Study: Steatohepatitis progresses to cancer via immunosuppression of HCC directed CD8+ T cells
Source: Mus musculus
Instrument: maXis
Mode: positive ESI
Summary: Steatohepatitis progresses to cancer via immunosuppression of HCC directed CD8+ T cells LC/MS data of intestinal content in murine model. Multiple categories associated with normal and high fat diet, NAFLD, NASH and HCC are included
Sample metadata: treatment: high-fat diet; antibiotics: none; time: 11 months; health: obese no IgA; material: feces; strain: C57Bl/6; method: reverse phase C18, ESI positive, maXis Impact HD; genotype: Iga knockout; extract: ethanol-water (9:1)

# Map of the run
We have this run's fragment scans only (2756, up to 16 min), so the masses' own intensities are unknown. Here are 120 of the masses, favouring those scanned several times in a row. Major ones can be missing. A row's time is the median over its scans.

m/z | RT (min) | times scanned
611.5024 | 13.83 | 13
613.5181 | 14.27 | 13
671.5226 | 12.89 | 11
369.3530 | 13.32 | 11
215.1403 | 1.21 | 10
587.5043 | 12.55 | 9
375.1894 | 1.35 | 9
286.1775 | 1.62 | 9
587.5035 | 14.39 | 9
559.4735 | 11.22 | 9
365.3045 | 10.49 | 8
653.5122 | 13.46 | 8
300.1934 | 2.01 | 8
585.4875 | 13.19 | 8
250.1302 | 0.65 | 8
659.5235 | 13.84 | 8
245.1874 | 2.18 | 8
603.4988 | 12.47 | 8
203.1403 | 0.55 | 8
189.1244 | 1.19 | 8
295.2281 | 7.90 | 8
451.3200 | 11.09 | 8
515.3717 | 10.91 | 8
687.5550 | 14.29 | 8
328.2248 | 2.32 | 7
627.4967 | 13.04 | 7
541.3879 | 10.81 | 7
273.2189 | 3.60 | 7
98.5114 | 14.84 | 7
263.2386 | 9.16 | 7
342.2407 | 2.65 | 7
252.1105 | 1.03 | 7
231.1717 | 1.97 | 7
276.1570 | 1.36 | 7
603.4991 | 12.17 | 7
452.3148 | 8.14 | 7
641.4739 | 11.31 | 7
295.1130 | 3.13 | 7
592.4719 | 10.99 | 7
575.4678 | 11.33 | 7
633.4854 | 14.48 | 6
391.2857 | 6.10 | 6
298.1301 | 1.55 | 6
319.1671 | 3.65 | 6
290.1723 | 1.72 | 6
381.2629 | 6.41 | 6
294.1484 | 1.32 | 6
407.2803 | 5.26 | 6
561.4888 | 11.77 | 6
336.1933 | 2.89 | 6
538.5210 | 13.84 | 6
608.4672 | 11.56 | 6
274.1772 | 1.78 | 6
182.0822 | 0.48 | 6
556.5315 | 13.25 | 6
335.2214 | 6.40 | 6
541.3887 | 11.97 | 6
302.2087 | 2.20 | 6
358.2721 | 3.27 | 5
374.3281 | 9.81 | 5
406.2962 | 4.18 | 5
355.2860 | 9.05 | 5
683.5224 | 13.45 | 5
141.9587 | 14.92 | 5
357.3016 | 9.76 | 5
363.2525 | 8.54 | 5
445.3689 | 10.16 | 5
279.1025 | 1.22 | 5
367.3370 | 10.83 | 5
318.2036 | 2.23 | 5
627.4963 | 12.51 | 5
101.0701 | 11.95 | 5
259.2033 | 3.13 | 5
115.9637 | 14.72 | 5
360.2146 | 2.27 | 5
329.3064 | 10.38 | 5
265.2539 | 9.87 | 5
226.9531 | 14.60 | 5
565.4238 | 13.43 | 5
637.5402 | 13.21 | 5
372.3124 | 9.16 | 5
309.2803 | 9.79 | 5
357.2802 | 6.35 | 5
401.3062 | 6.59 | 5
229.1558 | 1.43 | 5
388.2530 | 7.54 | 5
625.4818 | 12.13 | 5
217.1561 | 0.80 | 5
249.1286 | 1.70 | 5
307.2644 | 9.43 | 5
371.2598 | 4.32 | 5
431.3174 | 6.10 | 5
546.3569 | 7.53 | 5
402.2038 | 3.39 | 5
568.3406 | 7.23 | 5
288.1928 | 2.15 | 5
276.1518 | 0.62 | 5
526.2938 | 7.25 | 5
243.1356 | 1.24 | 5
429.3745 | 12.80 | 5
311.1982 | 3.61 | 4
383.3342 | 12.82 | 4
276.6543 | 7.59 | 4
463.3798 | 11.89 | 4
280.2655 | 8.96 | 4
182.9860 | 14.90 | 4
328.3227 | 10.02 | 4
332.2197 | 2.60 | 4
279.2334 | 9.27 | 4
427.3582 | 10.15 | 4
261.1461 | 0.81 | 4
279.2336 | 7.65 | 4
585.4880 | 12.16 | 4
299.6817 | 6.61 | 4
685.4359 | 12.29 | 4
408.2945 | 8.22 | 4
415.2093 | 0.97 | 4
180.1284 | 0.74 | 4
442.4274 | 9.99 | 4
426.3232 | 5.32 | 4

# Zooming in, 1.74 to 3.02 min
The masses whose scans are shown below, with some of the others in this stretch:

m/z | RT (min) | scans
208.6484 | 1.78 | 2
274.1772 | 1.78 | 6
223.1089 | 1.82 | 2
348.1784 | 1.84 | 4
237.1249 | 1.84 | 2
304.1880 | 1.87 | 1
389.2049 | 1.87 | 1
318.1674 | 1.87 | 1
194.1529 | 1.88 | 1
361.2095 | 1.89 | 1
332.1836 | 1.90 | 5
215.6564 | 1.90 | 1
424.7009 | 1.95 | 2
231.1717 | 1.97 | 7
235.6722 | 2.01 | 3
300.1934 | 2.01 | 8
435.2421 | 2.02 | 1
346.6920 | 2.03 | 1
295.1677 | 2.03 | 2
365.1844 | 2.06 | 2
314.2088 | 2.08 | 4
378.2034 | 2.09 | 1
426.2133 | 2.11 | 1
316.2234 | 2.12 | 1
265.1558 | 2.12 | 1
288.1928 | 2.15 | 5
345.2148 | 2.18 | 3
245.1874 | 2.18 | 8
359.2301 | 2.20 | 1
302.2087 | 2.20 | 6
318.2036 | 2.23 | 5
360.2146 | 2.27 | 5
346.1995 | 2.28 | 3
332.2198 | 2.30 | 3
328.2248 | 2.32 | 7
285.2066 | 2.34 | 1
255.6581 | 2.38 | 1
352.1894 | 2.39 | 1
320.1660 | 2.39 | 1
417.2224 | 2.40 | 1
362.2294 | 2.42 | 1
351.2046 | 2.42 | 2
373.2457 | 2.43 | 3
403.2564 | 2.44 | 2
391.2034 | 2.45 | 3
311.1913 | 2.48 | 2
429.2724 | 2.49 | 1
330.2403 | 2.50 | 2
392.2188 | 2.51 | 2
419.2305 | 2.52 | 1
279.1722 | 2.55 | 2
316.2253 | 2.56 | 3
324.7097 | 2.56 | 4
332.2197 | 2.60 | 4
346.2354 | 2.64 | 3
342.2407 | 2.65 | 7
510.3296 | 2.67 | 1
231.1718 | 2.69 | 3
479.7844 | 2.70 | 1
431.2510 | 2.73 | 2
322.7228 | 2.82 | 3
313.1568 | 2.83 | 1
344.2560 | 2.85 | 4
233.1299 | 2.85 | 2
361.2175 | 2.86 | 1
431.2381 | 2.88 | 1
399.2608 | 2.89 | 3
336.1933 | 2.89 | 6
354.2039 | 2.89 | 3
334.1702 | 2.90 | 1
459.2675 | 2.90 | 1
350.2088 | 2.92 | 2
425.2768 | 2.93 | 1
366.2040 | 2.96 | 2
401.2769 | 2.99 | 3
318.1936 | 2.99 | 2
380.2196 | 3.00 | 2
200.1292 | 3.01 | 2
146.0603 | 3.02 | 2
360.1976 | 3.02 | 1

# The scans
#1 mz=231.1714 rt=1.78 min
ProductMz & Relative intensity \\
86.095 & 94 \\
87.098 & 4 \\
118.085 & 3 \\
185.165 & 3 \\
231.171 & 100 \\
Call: Ion formula C11H23N2O3+; adduct and structure open. A better scan would help confirm this.

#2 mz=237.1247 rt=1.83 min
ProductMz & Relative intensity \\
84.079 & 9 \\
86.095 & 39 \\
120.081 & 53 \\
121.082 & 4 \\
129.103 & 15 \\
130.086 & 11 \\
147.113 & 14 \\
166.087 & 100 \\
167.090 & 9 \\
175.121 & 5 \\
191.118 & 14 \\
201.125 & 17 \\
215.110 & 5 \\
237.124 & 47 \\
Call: Ion formula C12H17N2O3+; adduct and structure open. A better scan would help confirm this.

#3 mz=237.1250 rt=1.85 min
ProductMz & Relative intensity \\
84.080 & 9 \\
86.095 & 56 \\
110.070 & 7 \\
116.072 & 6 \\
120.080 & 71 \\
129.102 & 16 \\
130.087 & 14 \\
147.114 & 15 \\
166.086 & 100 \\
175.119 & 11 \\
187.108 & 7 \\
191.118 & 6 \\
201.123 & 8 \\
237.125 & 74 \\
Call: Likely formula C12H16N2O3 ([M+H]+, ion C12H17N2O3+). Likely class: Carboxylic acids and derivatives.
Structure candidates for C12H16N2O3 [M+H]+, most likely first: Ala-phe, CC(N)C(=O)NC(Cc1ccccc1)C(=O)O 0.26; beta-Ala-Phe, NCCC(=O)NC(Cc1ccccc1)C(=O)O 0.05; 2-[[2-(methylamino)acetyl]amino]-3-phenylpropanoic acid, CNCC(=O)NC(Cc1ccccc1)C(=O)O (in silico) 0.03; something else 0.66
Peak assignments: m/z 84.080 C5H10N+; m/z 120.080 C8H10N+; m/z 129.102 C6H13N2O+; m/z 166.086 C9H12NO2+ (C3H5NO lost); m/z 187.108 C8H15N2O3+ (C4H2 lost); m/z 191.118 C11H15N2O+ (CH2O2 lost); m/z 237.125 precursor

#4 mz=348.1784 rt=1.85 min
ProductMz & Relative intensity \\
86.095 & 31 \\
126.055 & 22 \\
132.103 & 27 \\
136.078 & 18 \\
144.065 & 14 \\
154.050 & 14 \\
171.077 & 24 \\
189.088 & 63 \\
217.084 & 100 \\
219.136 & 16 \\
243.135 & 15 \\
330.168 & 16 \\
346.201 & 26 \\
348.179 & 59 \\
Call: Likely formula C14H25N3O7 ([M+H]+, ion C14H26N3O7+).
Peak assignments: m/z 126.055 C6H8NO2+; m/z 132.103 C6H14NO2+; m/z 144.065 C6H10NO3+; m/z 154.050 C7H8NO3+; m/z 171.077 C7H11N2O3+; m/z 189.088 C7H13N2O4+; m/z 217.084 C11H11N3O2+•; m/z 219.136 C12H17N3O+•; m/z 243.135 C11H19N2O4+; m/z 330.168 C14H24N3O6+ (H2O lost); m/z 348.179 precursor

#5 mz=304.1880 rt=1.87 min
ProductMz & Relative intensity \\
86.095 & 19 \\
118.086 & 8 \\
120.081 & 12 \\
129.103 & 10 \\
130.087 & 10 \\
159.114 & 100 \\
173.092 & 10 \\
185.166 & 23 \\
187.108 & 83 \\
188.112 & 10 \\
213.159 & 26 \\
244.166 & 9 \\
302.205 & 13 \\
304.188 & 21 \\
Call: Likely formula C13H25N3O5 ([M+H]+, ion C13H26N3O5+).
Peak assignments: m/z 118.086 C5H12NO2+; m/z 120.081 C8H10N+; m/z 129.103 C6H13N2O+; m/z 130.087 C6H12NO2+; m/z 159.114 C7H15N2O2+; m/z 173.092 C7H13N2O3+; m/z 187.108 C8H15N2O3+; m/z 213.159 C11H21N2O2+ (C2H5NO3 lost); m/z 244.166 C11H22N3O3+ (C2H4O2 lost); m/z 304.188 precursor

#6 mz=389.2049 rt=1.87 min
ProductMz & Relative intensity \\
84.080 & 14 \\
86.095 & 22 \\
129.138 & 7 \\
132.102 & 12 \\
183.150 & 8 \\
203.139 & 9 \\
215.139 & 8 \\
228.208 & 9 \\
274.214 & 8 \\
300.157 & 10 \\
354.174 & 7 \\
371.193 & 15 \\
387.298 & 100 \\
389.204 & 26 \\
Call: Likely formula C16H28N4O7 ([M+H]+, ion C16H29N4O7+).

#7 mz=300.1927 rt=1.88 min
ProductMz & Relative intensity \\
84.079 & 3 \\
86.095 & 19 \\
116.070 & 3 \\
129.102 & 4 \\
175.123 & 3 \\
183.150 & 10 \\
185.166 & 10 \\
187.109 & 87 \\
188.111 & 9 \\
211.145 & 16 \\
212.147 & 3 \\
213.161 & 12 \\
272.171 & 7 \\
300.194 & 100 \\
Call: Ion formula C14H26N3O4+; adduct and structure open. A better scan would help confirm this.

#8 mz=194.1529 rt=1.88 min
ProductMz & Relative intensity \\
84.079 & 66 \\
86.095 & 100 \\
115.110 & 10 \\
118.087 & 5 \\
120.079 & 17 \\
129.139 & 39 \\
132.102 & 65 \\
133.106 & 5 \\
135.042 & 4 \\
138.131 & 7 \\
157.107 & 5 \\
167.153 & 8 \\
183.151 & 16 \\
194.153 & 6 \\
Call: Formula: undetermined. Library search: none.

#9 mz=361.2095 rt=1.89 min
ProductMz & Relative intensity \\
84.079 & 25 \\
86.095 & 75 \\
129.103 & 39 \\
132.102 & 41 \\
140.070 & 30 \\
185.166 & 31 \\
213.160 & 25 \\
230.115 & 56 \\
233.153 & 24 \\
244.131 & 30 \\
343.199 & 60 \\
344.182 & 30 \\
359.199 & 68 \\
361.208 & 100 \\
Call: Tentative composition C15H29N4O6+. This spectrum alone may not be enough to confirm it.
Structure candidates for C15H28N4O6 [M+H]+, most likely first: Leu-Gln-Thr, CC(C)CC(N)C(=O)NC(CCC(N)=O)C(=O)NC(C(=O)O)C(C)O 0.18; Leu-Thr-Gln, CC(C)CC(N)C(=O)NC(C(=O)NC(CCC(N)=O)C(=O)O)C(C)O 0.03; Ile-Gln-Thr, CCC(C)C(N)C(=O)NC(CCC(N)=O)C(=O)NC(C(=O)O)C(C)O 0.03; something else 0.76
Peak assignments: m/z 86.095 C5H12N+; m/z 129.103 C6H13N2O+; m/z 132.102 C6H14NO2+; m/z 140.070 C7H10NO2+; m/z 185.166 C10H21N2O+; m/z 213.160 C11H21N2O2+; m/z 233.153 C13H19N3O+•; m/z 343.199 C15H27N4O5+ (H2O lost); m/z 344.182 C15H26N3O6+ (NH3 lost); m/z 361.208 precursor

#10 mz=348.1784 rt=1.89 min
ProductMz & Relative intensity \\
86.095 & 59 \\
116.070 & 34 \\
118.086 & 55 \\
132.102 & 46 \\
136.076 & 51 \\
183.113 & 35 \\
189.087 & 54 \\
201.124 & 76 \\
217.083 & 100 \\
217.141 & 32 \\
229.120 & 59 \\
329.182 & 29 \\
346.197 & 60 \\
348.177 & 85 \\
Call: Likely formula C14H25N3O7 ([M+H]+, ion C14H26N3O7+).
Peak assignments: m/z 116.070 C5H10NO2+; m/z 118.086 C5H12NO2+; m/z 132.102 C6H14NO2+; m/z 136.076 C8H10NO+; m/z 183.113 C9H15N2O2+; m/z 189.087 C7H13N2O4+; m/z 201.124 C9H17N2O3+; m/z 217.083 C8H13N2O5+; m/z 229.120 C13H15N3O+•; m/z 348.177 precursor

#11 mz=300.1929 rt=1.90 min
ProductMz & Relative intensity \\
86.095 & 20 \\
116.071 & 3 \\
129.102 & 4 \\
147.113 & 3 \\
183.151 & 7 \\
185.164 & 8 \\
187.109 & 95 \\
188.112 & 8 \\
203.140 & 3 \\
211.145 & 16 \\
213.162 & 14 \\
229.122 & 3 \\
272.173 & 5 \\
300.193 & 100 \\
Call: Likely formula C14H25N3O4 ([M+H]+, ion C14H26N3O4+).
Structure candidates for C14H25N3O4 [M+H]+, most likely first: Ile-Pro-Ala, CCC(C)C(N)C(=O)N1CCCC1C(=O)NC(C)C(=O)O 0.15; Leu-Pro-Ala, CC(C)CC(N)C(=O)N1CCCC1C(=O)NC(C)C(=O)O 0.10; something else 0.75
Peak assignments: m/z 86.095 C5H12N+; m/z 129.102 C6H13N2O+; m/z 185.164 C10H21N2O+; m/z 187.109 C8H15N2O3+; m/z 211.145 C11H19N2O2+ (C3H7NO2 lost); m/z 300.193 precursor

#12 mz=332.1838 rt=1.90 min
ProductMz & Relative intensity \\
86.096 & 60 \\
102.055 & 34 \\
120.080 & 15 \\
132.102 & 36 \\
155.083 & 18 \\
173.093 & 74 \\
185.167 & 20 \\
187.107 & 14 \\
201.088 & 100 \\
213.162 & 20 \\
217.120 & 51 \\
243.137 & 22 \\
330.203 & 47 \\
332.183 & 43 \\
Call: Likely formula C14H25N3O6 ([M+H]+, ion C14H26N3O6+).
Structure candidates for C14H25N3O6 [M+H]+, most likely first: Glu-Ala-Leu, CC(C)CC(NC(=O)C(C)NC(=O)C(N)CCC(=O)O)C(=O)O 0.07; Glu-Ala-Ile, CCC(C)C(NC(=O)C(C)NC(=O)C(N)CCC(=O)O)C(=O)O 0.04; something else 0.89
Peak assignments: m/z 86.096 C5H12N+; m/z 102.055 C4H8NO2+; m/z 120.080 C8H10N+; m/z 132.102 C6H14NO2+; m/z 155.083 C7H11N2O2+; m/z 187.107 C8H15N2O3+; m/z 201.088 C11H11N3O+•; m/z 217.120 C12H15N3O+•; m/z 243.137 C14H17N3O+•; m/z 332.183 precursor

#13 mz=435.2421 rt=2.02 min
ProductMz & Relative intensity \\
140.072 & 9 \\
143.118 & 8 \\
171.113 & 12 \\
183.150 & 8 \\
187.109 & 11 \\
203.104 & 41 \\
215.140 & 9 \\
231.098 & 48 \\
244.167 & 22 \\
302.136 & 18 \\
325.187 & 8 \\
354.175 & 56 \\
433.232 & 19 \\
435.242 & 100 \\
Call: Small ions: 140.072 C7H10NO2+. Formula: undetermined. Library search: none.

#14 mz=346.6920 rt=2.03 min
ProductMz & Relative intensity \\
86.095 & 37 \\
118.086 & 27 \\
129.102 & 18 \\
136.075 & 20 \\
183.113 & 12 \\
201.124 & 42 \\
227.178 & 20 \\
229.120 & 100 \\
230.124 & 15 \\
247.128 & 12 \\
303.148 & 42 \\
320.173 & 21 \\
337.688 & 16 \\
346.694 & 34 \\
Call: Small ions: 118.086 C5H12NO2+, 86.095 C5H12N+. Formula: undetermined. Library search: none.

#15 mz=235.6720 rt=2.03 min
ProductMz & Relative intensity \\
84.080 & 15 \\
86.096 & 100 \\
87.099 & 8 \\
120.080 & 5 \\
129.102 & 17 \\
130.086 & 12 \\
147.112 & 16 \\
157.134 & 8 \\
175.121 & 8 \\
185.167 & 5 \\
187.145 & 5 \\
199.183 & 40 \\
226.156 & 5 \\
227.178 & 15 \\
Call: Formula: undetermined. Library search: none.

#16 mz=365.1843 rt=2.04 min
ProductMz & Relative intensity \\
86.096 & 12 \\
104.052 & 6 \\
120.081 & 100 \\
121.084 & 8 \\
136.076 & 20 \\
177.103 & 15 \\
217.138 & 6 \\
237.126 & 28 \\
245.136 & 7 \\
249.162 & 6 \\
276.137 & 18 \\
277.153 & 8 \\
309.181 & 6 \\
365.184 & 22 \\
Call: Small ions: 120.081 C8H10N+, 86.096 C5H12N+. Formula: undetermined. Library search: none.

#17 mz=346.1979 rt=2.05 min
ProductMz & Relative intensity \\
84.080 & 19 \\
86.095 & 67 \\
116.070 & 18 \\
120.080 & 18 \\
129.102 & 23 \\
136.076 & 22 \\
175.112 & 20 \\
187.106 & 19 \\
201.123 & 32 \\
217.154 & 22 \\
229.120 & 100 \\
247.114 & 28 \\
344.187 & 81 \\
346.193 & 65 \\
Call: Precursor loses C5H7NO3 to 217.154. Small ions: 116.070 C5H10NO2+, 84.080 C5H10N+. Formula: undetermined. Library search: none.

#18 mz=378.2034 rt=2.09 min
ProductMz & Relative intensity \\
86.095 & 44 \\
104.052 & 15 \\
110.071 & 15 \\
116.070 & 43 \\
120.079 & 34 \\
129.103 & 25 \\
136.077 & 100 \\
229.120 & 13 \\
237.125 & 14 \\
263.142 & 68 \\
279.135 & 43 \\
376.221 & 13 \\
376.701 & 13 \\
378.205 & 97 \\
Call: Likely formula C19H27N3O5 ([M+H]+, ion C19H28N3O5+). A better scan would help confirm this.
Structure candidates for C19H27N3O5 [M+H]+, most likely first: Val-Tyr-Pro, CC(C)C(N)C(=O)NC(Cc1ccc(O)cc1)C(=O)N1CCCC1C(=O)O 0.24; Tyr-Val-Pro, CC(C)C(NC(=O)C(N)Cc1ccc(O)cc1)C(=O)N1CCCC1C(=O)O 0.16; something else 0.60
Peak assignments: m/z 110.071 C5H8N3+; m/z 116.070 C5H10NO2+; m/z 129.103 C6H13N2O+; m/z 136.077 C8H10NO+; m/z 229.120 C13H15N3O+•; m/z 263.142 C17H17N3+•; m/z 279.135 C14H19N2O4+ (C5H9NO lost); m/z 378.205 precursor

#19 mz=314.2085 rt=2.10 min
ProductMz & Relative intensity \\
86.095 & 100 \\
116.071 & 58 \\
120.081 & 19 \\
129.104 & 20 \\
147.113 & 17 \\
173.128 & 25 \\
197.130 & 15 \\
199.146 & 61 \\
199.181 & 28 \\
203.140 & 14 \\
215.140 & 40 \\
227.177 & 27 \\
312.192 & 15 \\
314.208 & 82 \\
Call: Likely formula C15H27N3O4 ([M+H]+, ion C15H28N3O4+).
Peak assignments: m/z 116.071 C5H10NO2+; m/z 120.081 C8H10N+; m/z 147.113 C6H15N2O2+; m/z 173.128 C8H17N2O2+; m/z 197.130 C10H17N2O2+; m/z 199.181 C11H23N2O+; m/z 203.140 C9H19N2O3+; m/z 215.140 C10H19N2O3+ (C5H9NO lost); m/z 314.208 precursor

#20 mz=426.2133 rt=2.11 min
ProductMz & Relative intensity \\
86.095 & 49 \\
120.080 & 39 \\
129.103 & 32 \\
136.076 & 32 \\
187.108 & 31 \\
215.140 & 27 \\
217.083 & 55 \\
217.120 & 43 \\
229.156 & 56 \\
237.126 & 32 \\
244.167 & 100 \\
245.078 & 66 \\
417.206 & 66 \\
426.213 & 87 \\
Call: Small ions: 136.076 C8H10NO+, 129.103 C6H13N2O+. Formula: undetermined. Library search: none.

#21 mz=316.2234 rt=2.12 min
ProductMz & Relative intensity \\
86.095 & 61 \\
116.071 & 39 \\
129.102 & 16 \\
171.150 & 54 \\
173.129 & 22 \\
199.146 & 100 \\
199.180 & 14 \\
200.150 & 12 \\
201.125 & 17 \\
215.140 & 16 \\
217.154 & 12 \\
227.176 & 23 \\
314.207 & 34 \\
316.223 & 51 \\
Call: Likely formula C15H29N3O4 ([M+H]+, ion C15H30N3O4+).
Peak assignments: m/z 86.095 C5H12N+; m/z 116.071 C5H10NO2+; m/z 129.102 C6H13N2O+; m/z 171.150 C9H19N2O+; m/z 173.129 C8H17N2O2+; m/z 199.180 C11H23N2O+; m/z 201.125 C12H15N3+•; m/z 215.140 C10H19N2O3+; m/z 217.154 C10H21N2O3+ (C5H9NO lost); m/z 227.176 C12H23N2O2+ (C3H7NO2 lost); m/z 316.223 precursor

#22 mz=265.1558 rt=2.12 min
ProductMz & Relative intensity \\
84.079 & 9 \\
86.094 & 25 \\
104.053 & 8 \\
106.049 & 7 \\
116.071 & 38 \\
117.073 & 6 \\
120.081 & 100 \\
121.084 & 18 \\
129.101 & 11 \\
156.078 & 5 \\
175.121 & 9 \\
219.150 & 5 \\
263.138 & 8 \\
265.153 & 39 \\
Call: Likely formula C14H20N2O3 ([M+H]+, ion C14H21N2O3+). A better scan would help confirm this.
Structure candidates for C14H20N2O3 [M+H]+, most likely first: Phenylalanylvaline, CC(C)C(NC(=O)C(N)Cc1ccccc1)C(=O)O 0.12; something else 0.88
Peak assignments: m/z 106.049 C3H8NO3+; m/z 116.071 C5H10NO2+; m/z 120.081 C8H10N+; m/z 219.150 C13H19N2O+ (CH2O2 lost); m/z 265.153 precursor

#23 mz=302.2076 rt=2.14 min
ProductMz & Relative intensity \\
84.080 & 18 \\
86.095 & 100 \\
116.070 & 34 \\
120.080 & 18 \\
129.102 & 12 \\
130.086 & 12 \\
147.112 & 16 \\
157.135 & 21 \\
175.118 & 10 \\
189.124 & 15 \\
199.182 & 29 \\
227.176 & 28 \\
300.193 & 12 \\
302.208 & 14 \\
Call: Tentative composition C14H28N3O4+.

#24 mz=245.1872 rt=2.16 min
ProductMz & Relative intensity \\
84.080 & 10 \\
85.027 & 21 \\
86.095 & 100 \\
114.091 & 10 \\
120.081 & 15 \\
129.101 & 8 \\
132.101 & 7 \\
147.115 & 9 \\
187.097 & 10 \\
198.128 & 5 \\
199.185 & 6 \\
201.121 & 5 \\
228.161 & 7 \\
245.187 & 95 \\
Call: Ion formula C12H25N2O3+; adduct and structure open. A better scan would help confirm this.

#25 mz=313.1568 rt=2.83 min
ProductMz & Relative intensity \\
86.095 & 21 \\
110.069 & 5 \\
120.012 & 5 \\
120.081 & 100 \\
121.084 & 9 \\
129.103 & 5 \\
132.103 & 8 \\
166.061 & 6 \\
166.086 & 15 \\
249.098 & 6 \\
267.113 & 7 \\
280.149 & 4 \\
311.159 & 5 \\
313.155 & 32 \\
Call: [M+H]+ of C18H20N2O3; a weak lead is Phe-Phe, NC(Cc1ccccc1)C(=O)NC(Cc1ccccc1)C(=O)O or something close to it. A better scan would help confirm this.
Peak assignments: m/z 120.081 C8H10N+; m/z 166.086 C9H12NO2+; m/z 267.113 C16H15N2O2+ (C2H6O lost); m/z 313.155 precursor

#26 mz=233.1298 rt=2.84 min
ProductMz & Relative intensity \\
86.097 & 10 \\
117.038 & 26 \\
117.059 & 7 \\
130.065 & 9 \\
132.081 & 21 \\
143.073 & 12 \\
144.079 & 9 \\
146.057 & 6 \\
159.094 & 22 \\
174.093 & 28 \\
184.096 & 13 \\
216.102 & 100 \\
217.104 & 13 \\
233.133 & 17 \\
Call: [M+H]+ of C13H16N2O2; best candidate, uncertain: Tryptophan ethyl ester, CCOC(=O)C(N)Cc1c[nH]c2ccccc12. A better scan would help confirm this.
Structure candidates for C13H16N2O2 [M+H]+, most likely first: Tryptophan ethyl ester, CCOC(=O)C(N)Cc1c[nH]c2ccccc12 0.61; something else 0.39
Peak assignments: m/z 86.097 C5H12N+; m/z 130.065 C9H8N+; m/z 132.081 C9H10N+; m/z 143.073 C10H9N+•; m/z 216.102 C13H14NO2+ (NH3 lost)

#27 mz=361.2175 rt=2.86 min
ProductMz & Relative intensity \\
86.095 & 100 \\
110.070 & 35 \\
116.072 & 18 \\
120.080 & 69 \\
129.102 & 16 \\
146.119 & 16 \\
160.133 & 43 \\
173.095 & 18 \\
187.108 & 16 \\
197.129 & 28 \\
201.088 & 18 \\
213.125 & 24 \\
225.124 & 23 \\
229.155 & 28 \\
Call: Small ions: 146.119 C7H16NO2+, 120.080 C8H10N+. Formula: undetermined. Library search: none.

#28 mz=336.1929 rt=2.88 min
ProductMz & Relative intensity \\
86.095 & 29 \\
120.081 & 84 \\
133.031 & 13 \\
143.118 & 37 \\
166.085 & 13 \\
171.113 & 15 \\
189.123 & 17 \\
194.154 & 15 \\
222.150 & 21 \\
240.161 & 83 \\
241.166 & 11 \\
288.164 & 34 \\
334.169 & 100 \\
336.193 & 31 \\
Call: Likely formula C17H25N3O4 ([M+H]+, ion C17H26N3O4+).
Peak assignments: m/z 120.081 C8H10N+; m/z 143.118 C7H15N2O+; m/z 171.113 C8H15N2O2+; m/z 189.123 C8H17N2O3+; m/z 194.154 C12H20NO+; m/z 222.150 C13H20NO2+; m/z 240.161 C13H22NO3+ (C4H4N2O lost); m/z 336.193 precursor

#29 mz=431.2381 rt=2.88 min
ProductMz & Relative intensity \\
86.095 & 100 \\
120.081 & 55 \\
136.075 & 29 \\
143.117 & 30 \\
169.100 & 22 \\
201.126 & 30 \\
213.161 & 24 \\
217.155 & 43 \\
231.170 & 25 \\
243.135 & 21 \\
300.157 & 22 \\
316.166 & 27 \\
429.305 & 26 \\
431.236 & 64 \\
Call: Small ions: 120.081 C8H10N+. Formula: undetermined. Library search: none.

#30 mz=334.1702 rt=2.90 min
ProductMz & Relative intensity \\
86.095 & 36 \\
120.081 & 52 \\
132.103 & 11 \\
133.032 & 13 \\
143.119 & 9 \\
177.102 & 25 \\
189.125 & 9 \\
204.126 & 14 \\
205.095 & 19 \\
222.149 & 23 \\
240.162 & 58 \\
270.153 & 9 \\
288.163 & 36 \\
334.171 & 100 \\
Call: Precursor loses CH2O2 to 288.163, CH2O2 + H2O to 270.153. Small ions: 132.103 C6H14NO2+, 120.081 C8H10N+. Formula: undetermined. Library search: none.

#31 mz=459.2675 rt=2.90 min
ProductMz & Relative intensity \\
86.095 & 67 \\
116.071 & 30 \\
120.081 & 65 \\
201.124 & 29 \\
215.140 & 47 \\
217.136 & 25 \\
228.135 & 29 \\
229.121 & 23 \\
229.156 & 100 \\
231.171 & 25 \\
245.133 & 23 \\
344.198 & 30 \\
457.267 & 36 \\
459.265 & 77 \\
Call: Small ions: 120.081 C8H10N+, 116.071 C5H10NO2+. Formula: undetermined. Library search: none.

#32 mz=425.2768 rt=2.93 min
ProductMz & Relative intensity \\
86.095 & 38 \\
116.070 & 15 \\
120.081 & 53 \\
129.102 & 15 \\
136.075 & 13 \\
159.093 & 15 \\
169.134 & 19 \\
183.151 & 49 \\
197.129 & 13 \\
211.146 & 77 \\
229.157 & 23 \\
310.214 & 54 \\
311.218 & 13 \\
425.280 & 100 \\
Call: Small ions: 169.134 C9H17N2O+, 120.081 C8H10N+, 116.070 C5H10NO2+. Formula: undetermined. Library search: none.

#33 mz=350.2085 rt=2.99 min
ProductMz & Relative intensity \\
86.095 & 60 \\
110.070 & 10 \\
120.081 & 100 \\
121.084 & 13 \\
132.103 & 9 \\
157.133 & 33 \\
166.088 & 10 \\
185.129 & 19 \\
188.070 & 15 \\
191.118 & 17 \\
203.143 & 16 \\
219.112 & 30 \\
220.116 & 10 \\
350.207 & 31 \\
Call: Likely formula C18H27N3O4 ([M+H]+, ion C18H28N3O4+).
Structure candidates for C18H27N3O4 [M+H]+, most likely first: Ala-Phe-Leu, CC(C)CC(NC(=O)C(Cc1ccccc1)NC(=O)C(C)N)C(=O)O 0.16; Ala-Phe-Ile, CCC(C)C(NC(=O)C(Cc1ccccc1)NC(=O)C(C)N)C(=O)O 0.12; something else 0.72
Peak assignments: m/z 110.070 C5H8N3+; m/z 120.081 C8H10N+; m/z 157.133 C8H17N2O+; m/z 185.129 C9H17N2O2+; m/z 188.070 C11H10NO2+; m/z 191.118 C11H15N2O+; m/z 203.143 C14H19O+; m/z 219.112 C12H15N2O2+; m/z 350.207 precursor

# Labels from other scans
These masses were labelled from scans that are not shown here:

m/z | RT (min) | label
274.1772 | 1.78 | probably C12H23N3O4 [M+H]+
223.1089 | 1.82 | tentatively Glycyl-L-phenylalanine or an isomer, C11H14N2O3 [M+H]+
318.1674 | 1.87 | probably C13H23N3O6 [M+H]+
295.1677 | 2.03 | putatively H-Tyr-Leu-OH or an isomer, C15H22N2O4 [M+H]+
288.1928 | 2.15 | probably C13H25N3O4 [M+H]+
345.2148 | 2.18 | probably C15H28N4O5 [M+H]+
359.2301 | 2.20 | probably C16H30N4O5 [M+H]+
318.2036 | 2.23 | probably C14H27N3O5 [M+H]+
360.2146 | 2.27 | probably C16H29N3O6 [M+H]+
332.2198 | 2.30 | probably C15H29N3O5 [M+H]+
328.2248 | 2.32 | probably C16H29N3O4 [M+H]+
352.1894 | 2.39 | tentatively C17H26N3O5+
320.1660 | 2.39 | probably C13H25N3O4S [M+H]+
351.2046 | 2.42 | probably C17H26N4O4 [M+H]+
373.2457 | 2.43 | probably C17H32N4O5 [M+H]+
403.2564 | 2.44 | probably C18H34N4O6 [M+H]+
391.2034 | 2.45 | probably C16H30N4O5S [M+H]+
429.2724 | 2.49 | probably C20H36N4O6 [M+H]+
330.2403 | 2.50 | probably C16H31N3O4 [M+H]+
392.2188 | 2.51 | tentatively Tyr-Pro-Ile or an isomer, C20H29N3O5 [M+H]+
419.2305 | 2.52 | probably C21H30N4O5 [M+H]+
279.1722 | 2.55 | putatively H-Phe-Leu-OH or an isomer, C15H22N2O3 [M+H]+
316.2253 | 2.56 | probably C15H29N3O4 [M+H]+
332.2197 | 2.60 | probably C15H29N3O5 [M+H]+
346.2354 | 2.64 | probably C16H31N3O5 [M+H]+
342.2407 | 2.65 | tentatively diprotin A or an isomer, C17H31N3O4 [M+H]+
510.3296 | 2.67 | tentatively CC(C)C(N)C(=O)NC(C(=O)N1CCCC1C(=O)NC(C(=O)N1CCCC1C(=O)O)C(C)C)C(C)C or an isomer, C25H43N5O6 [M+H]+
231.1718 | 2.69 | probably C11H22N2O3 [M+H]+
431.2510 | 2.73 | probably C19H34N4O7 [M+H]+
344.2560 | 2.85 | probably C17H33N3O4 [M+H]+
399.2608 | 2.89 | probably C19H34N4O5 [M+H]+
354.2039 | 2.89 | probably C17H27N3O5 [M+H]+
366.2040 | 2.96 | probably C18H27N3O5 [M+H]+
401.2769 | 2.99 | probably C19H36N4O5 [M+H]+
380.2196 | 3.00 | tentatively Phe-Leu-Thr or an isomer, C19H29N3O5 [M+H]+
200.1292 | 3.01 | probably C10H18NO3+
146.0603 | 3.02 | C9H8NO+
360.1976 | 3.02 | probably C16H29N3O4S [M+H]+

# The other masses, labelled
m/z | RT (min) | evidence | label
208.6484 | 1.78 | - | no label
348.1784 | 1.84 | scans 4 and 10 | probably C14H25N3O7 [M+H]+
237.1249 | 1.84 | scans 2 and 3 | probably C12H16N2O3 [M+H]+
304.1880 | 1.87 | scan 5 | probably C13H25N3O5 [M+H]+
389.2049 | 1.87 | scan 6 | probably C16H28N4O7 [M+H]+
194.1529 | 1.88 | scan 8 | no label
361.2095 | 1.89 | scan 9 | tentatively C15H29N4O6+
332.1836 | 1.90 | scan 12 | probably C14H25N3O6 [M+H]+
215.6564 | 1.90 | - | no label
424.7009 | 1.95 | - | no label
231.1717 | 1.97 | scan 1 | probably C11H23N2O3+
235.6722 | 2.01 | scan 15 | no label
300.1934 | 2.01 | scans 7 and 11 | probably C14H25N3O4 [M+H]+
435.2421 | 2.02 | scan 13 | no label
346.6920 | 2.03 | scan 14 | no label
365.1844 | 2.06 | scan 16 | no label
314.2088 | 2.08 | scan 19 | probably C15H27N3O4 [M+H]+
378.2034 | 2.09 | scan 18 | probably C19H27N3O5 [M+H]+
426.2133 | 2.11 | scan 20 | no label
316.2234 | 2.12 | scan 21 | probably C15H29N3O4 [M+H]+
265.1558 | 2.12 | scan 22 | probably C14H20N2O3 [M+H]+
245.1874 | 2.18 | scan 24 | probably C12H25N2O3+
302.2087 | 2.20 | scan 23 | tentatively C14H28N3O4+
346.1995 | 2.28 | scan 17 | no label
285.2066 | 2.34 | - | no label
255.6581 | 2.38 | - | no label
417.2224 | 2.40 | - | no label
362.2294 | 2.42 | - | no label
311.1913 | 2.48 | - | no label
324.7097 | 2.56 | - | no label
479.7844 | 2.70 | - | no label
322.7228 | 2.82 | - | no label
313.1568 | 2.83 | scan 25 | tentatively Phe-Phe or an isomer, C18H20N2O3 [M+H]+
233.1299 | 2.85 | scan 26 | tentatively Tryptophan ethyl ester, C13H16N2O2 [M+H]+
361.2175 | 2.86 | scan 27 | no label
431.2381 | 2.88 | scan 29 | no label
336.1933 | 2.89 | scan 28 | probably C17H25N3O4 [M+H]+
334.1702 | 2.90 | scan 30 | no label
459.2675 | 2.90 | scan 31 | no label
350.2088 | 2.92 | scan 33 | probably C18H27N3O4 [M+H]+
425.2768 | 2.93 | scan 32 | no label
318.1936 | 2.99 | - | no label